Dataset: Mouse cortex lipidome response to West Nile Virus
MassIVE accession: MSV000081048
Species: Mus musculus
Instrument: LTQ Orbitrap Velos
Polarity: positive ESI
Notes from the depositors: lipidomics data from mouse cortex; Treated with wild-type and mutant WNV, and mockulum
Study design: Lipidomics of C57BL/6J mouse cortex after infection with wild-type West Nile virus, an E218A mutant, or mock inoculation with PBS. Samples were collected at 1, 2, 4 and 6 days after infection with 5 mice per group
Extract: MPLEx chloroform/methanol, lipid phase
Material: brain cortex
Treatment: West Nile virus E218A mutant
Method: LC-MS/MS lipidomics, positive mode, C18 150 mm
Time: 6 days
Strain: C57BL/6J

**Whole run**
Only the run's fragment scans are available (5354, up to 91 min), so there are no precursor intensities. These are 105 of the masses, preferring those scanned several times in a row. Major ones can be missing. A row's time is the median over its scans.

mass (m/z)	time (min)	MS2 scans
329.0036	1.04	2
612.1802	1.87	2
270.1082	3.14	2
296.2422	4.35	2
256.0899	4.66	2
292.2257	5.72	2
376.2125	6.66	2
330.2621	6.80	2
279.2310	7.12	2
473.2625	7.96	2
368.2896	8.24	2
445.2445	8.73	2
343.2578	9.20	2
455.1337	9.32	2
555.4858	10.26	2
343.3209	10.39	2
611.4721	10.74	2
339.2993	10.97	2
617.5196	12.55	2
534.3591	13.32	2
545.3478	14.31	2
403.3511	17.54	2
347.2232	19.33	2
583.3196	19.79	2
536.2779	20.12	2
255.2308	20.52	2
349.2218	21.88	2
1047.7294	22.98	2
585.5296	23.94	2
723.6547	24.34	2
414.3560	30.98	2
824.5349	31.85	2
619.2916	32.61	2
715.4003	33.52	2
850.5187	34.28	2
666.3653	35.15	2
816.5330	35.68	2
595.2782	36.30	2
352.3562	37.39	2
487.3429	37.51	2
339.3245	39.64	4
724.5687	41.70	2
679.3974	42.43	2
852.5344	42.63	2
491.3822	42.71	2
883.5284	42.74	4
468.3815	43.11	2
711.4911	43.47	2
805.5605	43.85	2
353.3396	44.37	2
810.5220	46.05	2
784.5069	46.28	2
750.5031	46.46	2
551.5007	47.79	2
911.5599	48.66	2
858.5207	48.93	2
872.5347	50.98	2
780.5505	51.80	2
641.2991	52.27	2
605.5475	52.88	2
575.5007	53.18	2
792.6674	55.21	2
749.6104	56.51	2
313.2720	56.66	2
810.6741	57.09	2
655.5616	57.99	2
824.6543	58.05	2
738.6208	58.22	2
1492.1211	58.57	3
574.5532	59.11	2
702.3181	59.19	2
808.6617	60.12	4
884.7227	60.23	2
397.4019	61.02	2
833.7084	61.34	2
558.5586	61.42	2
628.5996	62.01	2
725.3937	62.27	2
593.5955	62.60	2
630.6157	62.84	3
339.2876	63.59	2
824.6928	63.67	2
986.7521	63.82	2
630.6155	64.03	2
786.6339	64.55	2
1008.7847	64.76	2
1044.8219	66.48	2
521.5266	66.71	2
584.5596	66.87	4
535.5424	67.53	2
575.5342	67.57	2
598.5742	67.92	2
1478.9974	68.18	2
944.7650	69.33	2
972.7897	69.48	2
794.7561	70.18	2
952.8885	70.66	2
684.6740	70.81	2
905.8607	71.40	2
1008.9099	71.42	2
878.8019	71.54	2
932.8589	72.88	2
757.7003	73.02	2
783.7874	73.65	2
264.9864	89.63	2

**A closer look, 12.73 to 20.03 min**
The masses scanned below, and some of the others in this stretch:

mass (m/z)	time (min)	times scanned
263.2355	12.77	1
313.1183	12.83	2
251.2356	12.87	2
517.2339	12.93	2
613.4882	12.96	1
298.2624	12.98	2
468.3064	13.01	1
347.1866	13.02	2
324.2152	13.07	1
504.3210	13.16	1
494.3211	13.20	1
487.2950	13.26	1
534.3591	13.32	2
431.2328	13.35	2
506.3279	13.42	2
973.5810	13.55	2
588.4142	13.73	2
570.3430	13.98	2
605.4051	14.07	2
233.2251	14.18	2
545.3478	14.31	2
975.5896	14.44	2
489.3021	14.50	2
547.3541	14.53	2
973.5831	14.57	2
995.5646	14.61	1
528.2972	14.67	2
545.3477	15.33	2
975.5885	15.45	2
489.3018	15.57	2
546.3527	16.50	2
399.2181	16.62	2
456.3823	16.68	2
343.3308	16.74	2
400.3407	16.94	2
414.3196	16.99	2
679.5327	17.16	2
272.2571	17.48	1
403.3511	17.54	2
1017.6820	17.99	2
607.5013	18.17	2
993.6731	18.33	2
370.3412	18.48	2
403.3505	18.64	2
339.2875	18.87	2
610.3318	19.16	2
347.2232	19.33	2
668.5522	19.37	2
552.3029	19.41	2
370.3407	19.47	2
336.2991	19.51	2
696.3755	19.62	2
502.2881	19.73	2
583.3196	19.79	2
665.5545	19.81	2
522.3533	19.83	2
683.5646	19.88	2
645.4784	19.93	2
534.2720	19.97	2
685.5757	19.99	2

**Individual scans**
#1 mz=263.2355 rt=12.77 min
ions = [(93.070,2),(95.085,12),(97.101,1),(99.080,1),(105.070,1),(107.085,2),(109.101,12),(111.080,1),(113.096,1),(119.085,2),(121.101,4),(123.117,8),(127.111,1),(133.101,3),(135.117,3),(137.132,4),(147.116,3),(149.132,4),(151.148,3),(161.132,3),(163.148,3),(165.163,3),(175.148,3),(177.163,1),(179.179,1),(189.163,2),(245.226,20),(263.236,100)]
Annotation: Composition C18H31O+; not identified further. Likely class: Fatty Acyls.
Annotated peaks:
263.236 C18H31O+ (precursor)
245.226 C18H29+ loss of H2O
189.163 C14H21+ loss of C4H10O
179.179 C13H23+ loss of C5H8O
177.163 C13H21+ loss of C5H10O
175.148 C13H19+ loss of C5H12O
165.163 C12H21+ loss of C6H10O
163.148 C12H19+
161.132 C12H17+
151.148 C11H19+
149.132 C11H17+
147.116 C11H15+
137.132 C10H17+
135.117 C10H15+
133.101 C10H13+
127.111 C8H15O+
123.117 C9H15+
121.101 C9H13+
119.085 C9H11+
113.096 C7H13O+
111.080 C7H11O+
109.101 C8H13+
107.085 C8H11+
105.070 C8H9+
99.080 C6H11O+
97.101 C7H13+
95.085 C7H11+
93.070 C7H9+

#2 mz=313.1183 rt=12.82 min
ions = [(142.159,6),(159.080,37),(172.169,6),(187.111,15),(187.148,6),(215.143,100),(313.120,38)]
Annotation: Neutral losses: H3PO4 to 215.143. Tentative formulas, best first: C15H22O5P+ 0.51. The first would be C15H21O5P as [M+H]+. If C15H22O5P+: fragments: 215.143 C15H19O+, 187.148 C14H19+, 187.111 C13H15O+, 159.080 C11H11O+.

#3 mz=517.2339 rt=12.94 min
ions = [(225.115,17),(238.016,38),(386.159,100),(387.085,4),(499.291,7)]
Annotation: Tentative formulas, best first: C27H37N2O6S+ 0.12.

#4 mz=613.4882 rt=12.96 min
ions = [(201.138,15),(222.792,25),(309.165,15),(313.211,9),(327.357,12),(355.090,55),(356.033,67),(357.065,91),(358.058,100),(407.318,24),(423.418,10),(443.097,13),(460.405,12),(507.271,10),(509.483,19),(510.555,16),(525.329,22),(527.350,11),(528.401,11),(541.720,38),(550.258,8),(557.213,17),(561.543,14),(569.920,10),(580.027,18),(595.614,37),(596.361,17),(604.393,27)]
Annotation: Composition C36H66N2NaO4+; not identified further. This ion alone may not settle the call. Some main peaks are unassigned, so the spectrum may be mixed.

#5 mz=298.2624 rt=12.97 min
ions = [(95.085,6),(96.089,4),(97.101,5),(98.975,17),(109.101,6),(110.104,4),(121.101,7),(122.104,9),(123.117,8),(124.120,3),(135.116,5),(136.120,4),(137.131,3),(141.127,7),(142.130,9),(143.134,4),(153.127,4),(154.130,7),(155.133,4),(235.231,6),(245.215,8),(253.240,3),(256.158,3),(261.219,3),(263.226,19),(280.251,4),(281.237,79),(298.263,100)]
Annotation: Neutral losses: NH3 to 281.237, H2O + NH3 to 263.226. Low-mass fragments fit 97.101 C7H13+, 95.085 C7H11+.

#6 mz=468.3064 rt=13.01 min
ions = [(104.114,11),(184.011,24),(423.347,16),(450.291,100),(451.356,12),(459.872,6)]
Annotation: Composition C22H47NO7P+; not identified further. This scan alone may not settle the call.

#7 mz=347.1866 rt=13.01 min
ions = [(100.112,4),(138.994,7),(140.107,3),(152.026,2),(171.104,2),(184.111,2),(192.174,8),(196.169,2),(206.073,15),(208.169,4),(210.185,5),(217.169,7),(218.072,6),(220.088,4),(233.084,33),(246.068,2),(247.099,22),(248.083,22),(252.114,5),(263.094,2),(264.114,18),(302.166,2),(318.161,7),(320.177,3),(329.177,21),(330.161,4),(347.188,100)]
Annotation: C20H28ClN2O+; most likely C20H27ClN2O as [M+H]+. No structure assigned.
Annotated peaks:
347.188 C20H28ClN2O+ (precursor)
330.161 C20H25ClNO+ loss of NH3
329.177 C20H26ClN2+ loss of H2O
320.177 C19H27ClNO+ loss of HCN
318.161 C19H25ClNO+ loss of CH3N
302.166 C19H25ClN+ loss of CH3NO
264.114 C15H19ClNO+ loss of C5H9N
263.094 C14H16ClN2O+ loss of C6H12
252.114 C14H19ClNO+ loss of C6H9N
248.083 C14H15ClNO+ loss of C6H13N
247.099 C14H16ClN2+
246.068 C14H13ClNO+
233.084 C13H14ClN2+
220.088 C13H15ClN+
218.072 C13H13ClN+
217.169 C14H21N2+
210.185 C13H24NO+
208.169 C13H22NO+
206.073 C12H13ClN+
196.169 C12H22NO+
192.174 C13H22N+
184.111 C13H14N+
152.026 C8H7ClN+
140.107 C8H14NO+
138.994 C7H4ClO+
100.112 C6H14N+

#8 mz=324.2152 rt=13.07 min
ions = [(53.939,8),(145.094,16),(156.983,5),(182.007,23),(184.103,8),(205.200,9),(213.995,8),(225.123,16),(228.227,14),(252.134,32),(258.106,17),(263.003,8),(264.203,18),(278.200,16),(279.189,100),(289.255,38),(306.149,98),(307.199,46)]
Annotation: Tentative composition C18H30NO4+. Some main peaks are unassigned, so the spectrum may be mixed.

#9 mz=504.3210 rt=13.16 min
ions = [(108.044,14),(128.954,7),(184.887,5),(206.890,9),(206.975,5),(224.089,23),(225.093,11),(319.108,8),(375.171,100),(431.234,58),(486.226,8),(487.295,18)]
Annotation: [M+NH4]+ of C29H43O4P; best candidate, uncertain: CC(C)(C)c1cc2c(c(C(C)(C)C)c1)OP(=O)(O)Oc1c(cc(C(C)(C)C)cc1C(C)(C)C)C2. This scan alone may not settle the call.
Annotated peaks:
487.295 C29H44O4P+ loss of NH3
431.234 C25H36O4P+ loss of C4H11N
375.171 C21H28O4P+
319.108 C17H20O4P+
Structure candidates for C29H43O4P [M+NH4]+, most likely first:
CC(C)(C)c1cc2c(c(C(C)(C)C)c1)OP(=O)(O)Oc1c(cc(C(C)(C)C)cc1C(C)(C)C)C2 (57%)
not listed (43%)

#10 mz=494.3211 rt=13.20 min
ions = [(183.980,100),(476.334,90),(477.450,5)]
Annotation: Tentative composition C24H49NO7P+. This scan alone may not settle the call.

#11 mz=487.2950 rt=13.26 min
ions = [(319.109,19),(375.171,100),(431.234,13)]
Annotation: [M+H]+ of C29H43O4P; best candidate, uncertain: CC(C)(C)c1cc2c(c(C(C)(C)C)c1)OP(=O)(O)Oc1c(cc(C(C)(C)C)cc1C(C)(C)C)C2.
Annotated peaks:
431.234 C25H36O4P+ loss of C4H8
375.171 C21H28O4P+
319.109 C17H20O4P+
Structure candidates for C29H43O4P [M+H]+, most likely first:
CC(C)(C)c1cc2c(c(C(C)(C)C)c1)OP(=O)(O)Oc1c(cc(C(C)(C)C)cc1C(C)(C)C)C2 (54%)
CC(C)(C)c1ccc2c(C(C)(C)C)c1Cc1c(C(C)(C)C)ccc(c1C(C)(C)C)OP(=O)(O)O2 (4%)
COP1(=O)Oc2c(cc(C(C)(C)C)cc2C(C)(C)C)-c2cc(C(C)(C)C)cc(C(C)(C)C)c2O1 (4%)
CC(C)(C)c1cc2c(c(C(C)(C)C)c1)Cc1c(cc(C(C)(C)C)cc1C(C)(C)C)OP(=O)(O)O2 (4%)
not listed (34%)

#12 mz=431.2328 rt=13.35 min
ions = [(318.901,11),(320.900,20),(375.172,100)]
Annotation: Neutral losses: C4H8 to 375.172. Tentative formulas, best first: C25H36O4P+ 0.14.

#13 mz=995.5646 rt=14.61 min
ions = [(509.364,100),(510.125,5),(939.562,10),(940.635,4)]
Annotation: Tentative composition C58H86NaO8P2+. This ion alone may not settle the call.

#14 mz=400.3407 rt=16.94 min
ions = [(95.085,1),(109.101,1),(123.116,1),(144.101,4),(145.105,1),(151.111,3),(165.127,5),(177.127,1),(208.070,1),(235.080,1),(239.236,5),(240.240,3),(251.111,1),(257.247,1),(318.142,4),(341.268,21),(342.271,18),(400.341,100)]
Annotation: Composition C23H46NO4+; not identified further. Likely class: Fatty Acyls.
Annotated peaks:
400.341 C23H46NO4+ (precursor)
341.268 C20H37O4+ loss of C3H9N
257.247 C16H33O2+
239.236 C16H31O+
177.127 C12H17O+
165.127 C11H17O+
151.111 C10H15O+
144.101 C7H14NO2+
123.116 C9H15+
109.101 C8H13+
95.085 C7H11+

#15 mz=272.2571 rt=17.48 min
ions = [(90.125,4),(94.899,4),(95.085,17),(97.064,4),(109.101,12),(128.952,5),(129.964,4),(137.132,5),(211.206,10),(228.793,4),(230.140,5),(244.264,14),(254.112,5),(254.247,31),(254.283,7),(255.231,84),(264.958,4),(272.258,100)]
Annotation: C16H34NO2+; most likely C16H33NO2 as [M+H]+. No structure assigned. Likely class: Organonitrogen compounds.
Annotated peaks:
272.258 C16H34NO2+ (precursor)
255.231 C16H31O2+ loss of NH3
254.247 C16H32NO+ loss of H2O
244.264 C15H34NO+ loss of CO
211.206 C14H27O+ loss of C2H7NO
137.132 C10H17+
109.101 C8H13+
97.064 C6H9O+
95.085 C7H11+
Structure candidates for C16H33NO2 [M+H]+, most likely first:
Myristoyl Ethanolamide, CCCCCCCCCCCCCC(=O)NCCO (17%)
not listed (83%)

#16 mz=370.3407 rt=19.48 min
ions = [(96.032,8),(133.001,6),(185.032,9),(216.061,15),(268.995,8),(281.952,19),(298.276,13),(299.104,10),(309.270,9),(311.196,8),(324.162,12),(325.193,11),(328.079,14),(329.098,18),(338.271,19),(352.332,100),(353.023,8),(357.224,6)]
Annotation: Neutral losses: H2O to 352.332. Tentative formulas, best first: C21H44N3O2+ 0.26.

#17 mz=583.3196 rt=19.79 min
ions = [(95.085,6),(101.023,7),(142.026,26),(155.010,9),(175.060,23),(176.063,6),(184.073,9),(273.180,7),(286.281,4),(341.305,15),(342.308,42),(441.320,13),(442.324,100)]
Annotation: C27H52O11P+; most likely C27H51O11P as [M+H]+. No structure assigned.

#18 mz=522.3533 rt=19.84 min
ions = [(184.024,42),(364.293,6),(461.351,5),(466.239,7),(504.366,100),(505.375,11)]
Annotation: Composition C26H53NO7P+; not identified further. This scan alone may not settle the call.

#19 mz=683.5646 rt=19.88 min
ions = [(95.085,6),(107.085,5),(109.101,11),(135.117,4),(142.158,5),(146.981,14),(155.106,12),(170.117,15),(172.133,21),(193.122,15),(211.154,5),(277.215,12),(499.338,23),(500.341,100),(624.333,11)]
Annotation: Low-mass fragments fit 109.101 C8H13+, 95.085 C7H11+.

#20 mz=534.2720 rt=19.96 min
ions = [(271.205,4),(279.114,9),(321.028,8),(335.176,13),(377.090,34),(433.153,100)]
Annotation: Tentative composition C34H36N3O3+. This scan alone may not settle the call.
Annotated peaks:
433.153 C28H21N2O3+
377.090 C24H13N2O3+
335.176 C21H23N2O2+
271.205 C19H27O+

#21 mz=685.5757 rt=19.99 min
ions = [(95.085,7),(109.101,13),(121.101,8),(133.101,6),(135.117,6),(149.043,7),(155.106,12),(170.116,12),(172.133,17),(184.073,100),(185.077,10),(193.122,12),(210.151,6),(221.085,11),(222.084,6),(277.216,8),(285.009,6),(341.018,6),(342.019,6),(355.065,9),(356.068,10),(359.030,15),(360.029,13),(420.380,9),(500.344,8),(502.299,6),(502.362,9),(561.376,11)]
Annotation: Low-mass fragments fit 155.106 C9H15O2+, 133.101 C10H13+, 121.101 C9H13+, 109.101 C8H13+.

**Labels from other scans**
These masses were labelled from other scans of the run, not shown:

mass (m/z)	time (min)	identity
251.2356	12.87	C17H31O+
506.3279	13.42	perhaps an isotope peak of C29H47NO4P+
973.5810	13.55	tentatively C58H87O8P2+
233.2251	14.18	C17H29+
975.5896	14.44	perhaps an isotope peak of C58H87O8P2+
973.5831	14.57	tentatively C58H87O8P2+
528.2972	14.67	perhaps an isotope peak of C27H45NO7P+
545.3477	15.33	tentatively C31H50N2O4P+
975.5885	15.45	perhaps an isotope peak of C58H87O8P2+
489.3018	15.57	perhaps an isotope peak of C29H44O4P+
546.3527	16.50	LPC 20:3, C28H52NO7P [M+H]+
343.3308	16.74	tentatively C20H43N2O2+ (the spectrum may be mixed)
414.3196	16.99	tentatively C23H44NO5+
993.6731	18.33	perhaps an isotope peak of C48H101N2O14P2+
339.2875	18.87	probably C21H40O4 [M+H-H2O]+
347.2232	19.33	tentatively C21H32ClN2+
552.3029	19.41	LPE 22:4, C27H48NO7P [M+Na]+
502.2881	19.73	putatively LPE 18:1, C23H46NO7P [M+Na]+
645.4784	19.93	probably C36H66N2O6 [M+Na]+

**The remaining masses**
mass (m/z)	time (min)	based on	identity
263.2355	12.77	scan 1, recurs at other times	C18H31O+ (perhaps background, or a peak's tail)
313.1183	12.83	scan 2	unassigned
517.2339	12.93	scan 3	unassigned
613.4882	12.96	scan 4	probably C36H66N2NaO4+ (the spectrum may be mixed)
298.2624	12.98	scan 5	unassigned
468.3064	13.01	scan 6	probably C22H47NO7P+
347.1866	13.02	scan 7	probably C20H27ClN2O [M+H]+
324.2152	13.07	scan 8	tentatively C18H30NO4+ (the spectrum may be mixed)
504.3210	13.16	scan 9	tentatively CC(C)(C)c1cc2c(c(C(C)(C)C)c1)OP(=O)(O)Oc1c(cc(C(C)(C)C)cc1C(C)(C)C)C2, C29H43O4P [M+NH4]+, usually a lab contaminant
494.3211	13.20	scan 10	tentatively C24H49NO7P+
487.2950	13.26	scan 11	tentatively CC(C)(C)c1cc2c(c(C(C)(C)C)c1)OP(=O)(O)Oc1c(cc(C(C)(C)C)cc1C(C)(C)C)C2, C29H43O4P [M+H]+, usually a lab contaminant
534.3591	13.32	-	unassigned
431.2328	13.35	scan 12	unassigned
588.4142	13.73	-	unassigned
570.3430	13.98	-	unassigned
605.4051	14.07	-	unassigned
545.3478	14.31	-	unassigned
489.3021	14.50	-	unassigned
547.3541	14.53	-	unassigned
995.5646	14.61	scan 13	tentatively C58H86NaO8P2+
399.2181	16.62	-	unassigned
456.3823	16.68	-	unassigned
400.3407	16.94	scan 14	C23H46NO4+
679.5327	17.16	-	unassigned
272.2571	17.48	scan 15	probably C16H33NO2 [M+H]+
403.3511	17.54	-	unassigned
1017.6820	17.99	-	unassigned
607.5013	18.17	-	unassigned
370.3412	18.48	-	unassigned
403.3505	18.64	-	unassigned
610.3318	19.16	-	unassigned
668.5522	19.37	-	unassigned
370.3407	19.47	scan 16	unassigned
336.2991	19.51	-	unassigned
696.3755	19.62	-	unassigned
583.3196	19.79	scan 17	probably C27H51O11P [M+H]+
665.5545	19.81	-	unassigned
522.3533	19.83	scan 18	probably C26H53NO7P+
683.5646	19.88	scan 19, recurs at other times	unassigned (perhaps background, or a peak's tail)
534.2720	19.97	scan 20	tentatively C34H36N3O3+
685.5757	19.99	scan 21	unassigned